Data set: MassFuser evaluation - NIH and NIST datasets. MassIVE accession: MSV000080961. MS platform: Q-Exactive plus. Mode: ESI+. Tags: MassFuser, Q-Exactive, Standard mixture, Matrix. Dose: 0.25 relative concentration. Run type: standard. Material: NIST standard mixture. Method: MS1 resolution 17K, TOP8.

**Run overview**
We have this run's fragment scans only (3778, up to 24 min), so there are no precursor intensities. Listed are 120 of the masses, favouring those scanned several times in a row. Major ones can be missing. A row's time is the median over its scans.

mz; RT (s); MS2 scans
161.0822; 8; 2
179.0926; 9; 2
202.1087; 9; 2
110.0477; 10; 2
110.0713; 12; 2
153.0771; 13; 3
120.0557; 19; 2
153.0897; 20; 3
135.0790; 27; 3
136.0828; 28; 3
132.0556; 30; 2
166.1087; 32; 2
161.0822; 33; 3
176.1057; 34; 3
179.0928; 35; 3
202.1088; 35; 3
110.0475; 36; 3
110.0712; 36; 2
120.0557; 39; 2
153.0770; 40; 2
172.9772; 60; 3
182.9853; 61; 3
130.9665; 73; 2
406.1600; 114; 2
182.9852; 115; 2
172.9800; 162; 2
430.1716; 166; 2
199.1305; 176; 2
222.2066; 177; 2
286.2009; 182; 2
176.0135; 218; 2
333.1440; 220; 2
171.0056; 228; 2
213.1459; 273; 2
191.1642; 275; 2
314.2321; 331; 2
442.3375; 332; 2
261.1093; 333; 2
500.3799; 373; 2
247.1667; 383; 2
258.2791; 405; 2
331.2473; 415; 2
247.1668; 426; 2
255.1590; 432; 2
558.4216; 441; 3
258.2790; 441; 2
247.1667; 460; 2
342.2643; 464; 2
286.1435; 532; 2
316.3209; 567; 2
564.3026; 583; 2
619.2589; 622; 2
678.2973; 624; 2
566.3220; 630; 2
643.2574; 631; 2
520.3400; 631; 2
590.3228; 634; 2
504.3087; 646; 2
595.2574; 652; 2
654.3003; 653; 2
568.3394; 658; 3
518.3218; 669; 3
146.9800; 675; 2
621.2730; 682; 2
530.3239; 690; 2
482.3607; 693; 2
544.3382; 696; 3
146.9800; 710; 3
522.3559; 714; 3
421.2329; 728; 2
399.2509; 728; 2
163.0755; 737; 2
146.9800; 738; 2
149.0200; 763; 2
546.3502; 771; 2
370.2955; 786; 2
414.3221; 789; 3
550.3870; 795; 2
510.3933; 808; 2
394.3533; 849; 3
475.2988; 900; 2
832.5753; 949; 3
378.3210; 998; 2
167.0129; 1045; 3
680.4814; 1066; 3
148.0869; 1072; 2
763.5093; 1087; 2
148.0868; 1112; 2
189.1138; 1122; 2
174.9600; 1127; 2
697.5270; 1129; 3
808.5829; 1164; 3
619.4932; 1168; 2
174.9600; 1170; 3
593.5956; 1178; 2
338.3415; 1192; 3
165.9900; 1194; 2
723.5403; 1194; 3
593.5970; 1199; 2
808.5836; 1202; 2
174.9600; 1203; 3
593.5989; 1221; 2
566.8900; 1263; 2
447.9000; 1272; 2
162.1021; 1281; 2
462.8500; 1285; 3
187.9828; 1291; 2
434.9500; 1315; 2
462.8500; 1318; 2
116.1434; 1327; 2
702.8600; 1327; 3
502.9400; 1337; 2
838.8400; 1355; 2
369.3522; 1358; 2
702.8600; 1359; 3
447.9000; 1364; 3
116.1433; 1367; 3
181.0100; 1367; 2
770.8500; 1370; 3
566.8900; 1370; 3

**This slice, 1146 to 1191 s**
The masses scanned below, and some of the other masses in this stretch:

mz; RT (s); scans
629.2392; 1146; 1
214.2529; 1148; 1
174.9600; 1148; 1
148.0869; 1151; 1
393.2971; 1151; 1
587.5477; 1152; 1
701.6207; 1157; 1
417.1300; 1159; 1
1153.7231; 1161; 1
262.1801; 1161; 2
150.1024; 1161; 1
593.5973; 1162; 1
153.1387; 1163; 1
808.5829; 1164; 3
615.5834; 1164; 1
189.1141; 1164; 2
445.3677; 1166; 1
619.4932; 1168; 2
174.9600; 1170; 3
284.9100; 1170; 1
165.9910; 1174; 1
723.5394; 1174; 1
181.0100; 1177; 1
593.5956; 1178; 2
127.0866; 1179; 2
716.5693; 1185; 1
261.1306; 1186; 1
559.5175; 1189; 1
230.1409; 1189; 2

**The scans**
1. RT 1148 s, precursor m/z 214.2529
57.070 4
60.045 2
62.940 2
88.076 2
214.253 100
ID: The ion is C14H32N+.

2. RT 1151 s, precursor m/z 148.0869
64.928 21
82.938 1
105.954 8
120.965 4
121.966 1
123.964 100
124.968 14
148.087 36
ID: The ion is C8H10N3+. This ion alone may not settle the call. Some main peaks are unassigned, so the spectrum may be mixed.

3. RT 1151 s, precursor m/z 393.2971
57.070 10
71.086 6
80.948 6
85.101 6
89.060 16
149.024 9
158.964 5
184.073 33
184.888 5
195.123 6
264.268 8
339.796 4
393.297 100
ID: Unassigned.

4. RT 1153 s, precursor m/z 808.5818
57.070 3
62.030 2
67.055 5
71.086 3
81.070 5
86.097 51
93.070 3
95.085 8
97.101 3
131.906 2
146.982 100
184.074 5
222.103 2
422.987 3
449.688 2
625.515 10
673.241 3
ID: C44H84NNaO8P+; most likely C44H84NO8P as [M+Na]+. No structure assigned.
Peak formulas, by exact mass: 67.055 C5H7+; 81.070 C6H9+; 86.097 C5H12N+; 95.085 C7H11+; 146.982 C2H5NaO4P+

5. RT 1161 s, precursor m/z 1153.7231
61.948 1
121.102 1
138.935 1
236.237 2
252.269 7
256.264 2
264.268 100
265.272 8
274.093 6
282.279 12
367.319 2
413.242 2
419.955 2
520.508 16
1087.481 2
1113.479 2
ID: [M+H]+ of C57H104N2O21; a weak lead is GM3 d18:1/16:0, CCCCCCCCCCCCCC=CC(O)C(COC1OC(CO)C(OC2OC(CO)C(O)C(OC3(C(=O)O)CC(O)C(NC(C)=O)C(C(O)C(O)CO)O3)C2O)C(O)C1O)NC(=O)CCCCCCCCCCCCCCC or something close to it. Class: Sphingolipids.
Peak formulas, by exact mass: 252.269 C17H34N+; 264.268 C18H34N+; 274.093 C11H16NO7+; 282.279 C18H36NO+

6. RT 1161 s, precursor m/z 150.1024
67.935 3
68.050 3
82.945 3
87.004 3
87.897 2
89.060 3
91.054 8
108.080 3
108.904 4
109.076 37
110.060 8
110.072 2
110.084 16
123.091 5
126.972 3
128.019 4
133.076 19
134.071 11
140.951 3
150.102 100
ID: The ion is C8H12N3+.
Peak formulas, by exact mass: 68.050 C4H6N+; 91.054 C7H7+; 108.080 C7H10N+; 109.076 C6H9N2+; 110.072 C5H8N3+; 123.091 C7H11N2+; 133.076 C8H9N2+; 134.071 C7H8N3+; 150.102 C8H12N3+ (precursor)

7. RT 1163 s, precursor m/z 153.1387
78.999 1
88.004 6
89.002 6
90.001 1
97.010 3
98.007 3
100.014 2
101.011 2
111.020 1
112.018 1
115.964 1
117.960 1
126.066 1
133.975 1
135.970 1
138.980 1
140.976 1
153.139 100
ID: The ion is C9H17N2+. This ion alone may not settle the call.

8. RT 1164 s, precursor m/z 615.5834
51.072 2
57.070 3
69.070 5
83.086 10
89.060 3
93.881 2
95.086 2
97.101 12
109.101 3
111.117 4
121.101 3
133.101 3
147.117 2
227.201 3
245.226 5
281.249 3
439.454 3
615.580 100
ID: [M+Na]+ of C38H76N2O2; a weak lead is CCCCCCCCCCCCCCCCCC(=O)NCCNC(=O)CCCCCCCCCCCCCCCCC or something close to it. This ion alone may not settle the call.
Peak formulas, by exact mass: 57.070 C4H9+; 69.070 C5H9+; 83.086 C6H11+; 95.086 C7H11+; 97.101 C7H13+; 109.101 C8H13+; 111.117 C8H15+; 121.101 C9H13+; 133.101 C10H13+; 147.117 C11H15+; 227.201 C14H27O2+; 281.249 C18H33O2+; 615.580 C38H76N2NaO2+ (precursor)

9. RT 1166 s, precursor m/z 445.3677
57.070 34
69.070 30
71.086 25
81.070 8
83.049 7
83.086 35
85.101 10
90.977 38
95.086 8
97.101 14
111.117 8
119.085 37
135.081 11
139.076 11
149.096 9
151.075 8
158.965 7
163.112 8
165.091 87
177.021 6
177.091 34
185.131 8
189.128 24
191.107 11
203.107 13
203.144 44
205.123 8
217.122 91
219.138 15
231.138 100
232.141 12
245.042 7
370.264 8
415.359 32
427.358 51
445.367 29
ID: The ion is C29H49O3+. Class: Prenol lipids.
Peak formulas, by exact mass: 57.070 C4H9+; 69.070 C5H9+; 71.086 C5H11+; 81.070 C6H9+; 83.049 C5H7O+; 83.086 C6H11+; 85.101 C6H13+; 95.086 C7H11+; 97.101 C7H13+; 111.117 C8H15+; 119.085 C9H11+; 135.081 C9H11O+; 139.076 C8H11O2+; 149.096 C10H13O+; 151.075 C9H11O2+; 163.112 C11H15O+; 165.091 C10H13O2+; 177.091 C11H13O2+; 189.128 C13H17O+; 191.107 C12H15O2+; 203.107 C13H15O2+; 203.144 C14H19O+; 205.123 C13H17O2+; 217.122 C14H17O2+; 219.138 C14H19O2+; 231.138 C15H19O2+; 415.359 C28H47O2+; 427.358 C29H47O2+; 445.367 C29H49O3+ (precursor)

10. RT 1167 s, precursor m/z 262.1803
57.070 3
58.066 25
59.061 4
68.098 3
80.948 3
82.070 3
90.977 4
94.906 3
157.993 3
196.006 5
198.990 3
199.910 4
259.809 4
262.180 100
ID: Best ion formula, uncertain: C16H24NO2+.

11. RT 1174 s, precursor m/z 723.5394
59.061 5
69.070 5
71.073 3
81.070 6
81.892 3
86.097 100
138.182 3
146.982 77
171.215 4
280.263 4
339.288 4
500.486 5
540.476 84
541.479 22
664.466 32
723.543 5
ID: C39H77N2NaO6P+; most likely C39H77N2O6P as [M+Na]+. No structure assigned. Class: Sphingolipids.
Peak formulas, by exact mass: 59.061 C2H7N2+; 69.070 C5H9+; 81.070 C6H9+; 86.097 C5H12N+; 146.982 C2H5NaO4P+; 664.466 C36H68NNaO6P+; 723.543 C39H77N2NaO6P+ (precursor)

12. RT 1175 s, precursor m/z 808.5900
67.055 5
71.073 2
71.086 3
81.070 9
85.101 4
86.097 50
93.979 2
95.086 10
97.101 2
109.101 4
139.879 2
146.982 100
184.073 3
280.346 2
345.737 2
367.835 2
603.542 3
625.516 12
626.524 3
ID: Unassigned.

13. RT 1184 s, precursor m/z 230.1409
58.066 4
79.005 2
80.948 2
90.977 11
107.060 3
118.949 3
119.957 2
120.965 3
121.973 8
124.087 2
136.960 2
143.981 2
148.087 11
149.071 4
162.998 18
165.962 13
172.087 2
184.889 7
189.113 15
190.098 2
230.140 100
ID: Best ion formula, uncertain: C12H16N5+. The call may need more than this one scan.

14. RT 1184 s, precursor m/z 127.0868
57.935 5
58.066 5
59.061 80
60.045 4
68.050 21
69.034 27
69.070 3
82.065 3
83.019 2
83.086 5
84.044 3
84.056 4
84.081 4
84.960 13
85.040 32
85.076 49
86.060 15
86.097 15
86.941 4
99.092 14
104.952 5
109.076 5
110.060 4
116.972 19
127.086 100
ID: C6H11N2O+; most likely C6H10N2O as [M+H]+. No structure assigned.
Peak formulas, by exact mass: 58.066 C3H8N+; 59.061 C2H7N2+; 60.045 C2H6NO+; 68.050 C4H6N+; 69.034 C4H5O+; 84.081 C5H10N+; 85.040 C3H5N2O+; 85.076 C4H9N2+; 86.060 C4H8NO+; 99.092 C5H11N2+; 109.076 C6H9N2+; 110.060 C6H8NO+; 127.086 C6H11N2O+ (precursor)
Ranked candidates for C6H10N2O [M+H]+: 45% 2,4-dimethyl-4,5-dihydro-1H-pyrimidin-6-one, CC1=NC(C)CC(=O)N1; 6% 2-methyl-1,4,5,6-tetrahydro-1,3-diazepin-7-one, CC1=NCCCC(=O)N1; 49% none of these

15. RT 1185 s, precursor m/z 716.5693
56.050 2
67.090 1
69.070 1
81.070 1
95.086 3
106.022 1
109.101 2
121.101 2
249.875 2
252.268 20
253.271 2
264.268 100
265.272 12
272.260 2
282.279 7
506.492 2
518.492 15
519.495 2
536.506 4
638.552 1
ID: Likely the lipid HexCer 34:1;O3 (C40H77NO9, [M+H]+).
Peak formulas, by exact mass: 252.268 C17H34N+; 264.268 C18H34N+; 282.279 C18H36NO+; 518.492 C34H64NO2+; 536.506 C34H66NO3+

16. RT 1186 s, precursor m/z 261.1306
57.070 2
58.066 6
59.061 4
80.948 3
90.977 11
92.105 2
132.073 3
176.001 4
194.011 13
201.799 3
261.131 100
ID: No confident match or formula.

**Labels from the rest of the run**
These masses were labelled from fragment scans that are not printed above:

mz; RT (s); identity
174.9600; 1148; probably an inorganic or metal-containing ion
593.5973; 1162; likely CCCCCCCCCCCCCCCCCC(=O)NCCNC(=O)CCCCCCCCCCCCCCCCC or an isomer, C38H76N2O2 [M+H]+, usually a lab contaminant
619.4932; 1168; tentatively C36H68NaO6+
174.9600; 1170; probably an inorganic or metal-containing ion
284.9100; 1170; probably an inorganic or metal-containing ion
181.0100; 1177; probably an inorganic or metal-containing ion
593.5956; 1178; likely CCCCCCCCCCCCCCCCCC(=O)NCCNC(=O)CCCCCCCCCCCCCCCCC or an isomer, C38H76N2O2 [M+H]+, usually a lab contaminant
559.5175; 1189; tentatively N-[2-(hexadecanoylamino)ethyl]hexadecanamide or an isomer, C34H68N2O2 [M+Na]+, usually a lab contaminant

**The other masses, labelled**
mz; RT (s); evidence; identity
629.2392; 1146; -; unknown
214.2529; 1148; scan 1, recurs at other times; probably C14H32N+ (perhaps background, or a peak's tail)
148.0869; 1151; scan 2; probably C8H10N3+ (the spectrum may be mixed)
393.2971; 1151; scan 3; unknown
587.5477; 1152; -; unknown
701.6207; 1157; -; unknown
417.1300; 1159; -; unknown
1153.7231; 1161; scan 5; tentatively GM3 d18:1/16:0 or an isomer, C57H104N2O21 [M+H]+
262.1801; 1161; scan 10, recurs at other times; tentatively C16H24NO2+ (perhaps background, or a peak's tail)
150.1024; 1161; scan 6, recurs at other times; C8H12N3+ (perhaps background, or a peak's tail)
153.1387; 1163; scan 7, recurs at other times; probably C9H17N2+ (perhaps background, or a peak's tail)
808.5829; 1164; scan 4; probably C44H84NO8P [M+Na]+
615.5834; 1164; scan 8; tentatively CCCCCCCCCCCCCCCCCC(=O)NCCNC(=O)CCCCCCCCCCCCCCCCC or an isomer, C38H76N2O2 [M+Na]+, usually a lab contaminant
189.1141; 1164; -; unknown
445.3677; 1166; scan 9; C29H49O3+
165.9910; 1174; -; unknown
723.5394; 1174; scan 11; probably C39H77N2O6P [M+Na]+
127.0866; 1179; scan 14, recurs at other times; probably C6H10N2O [M+H]+ (perhaps background, or a peak's tail)
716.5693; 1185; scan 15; likely HexCer 34:1;O3, C40H77NO9 [M+H]+
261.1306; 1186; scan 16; unknown
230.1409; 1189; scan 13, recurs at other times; tentatively C12H16N5+ (perhaps background, or a peak's tail)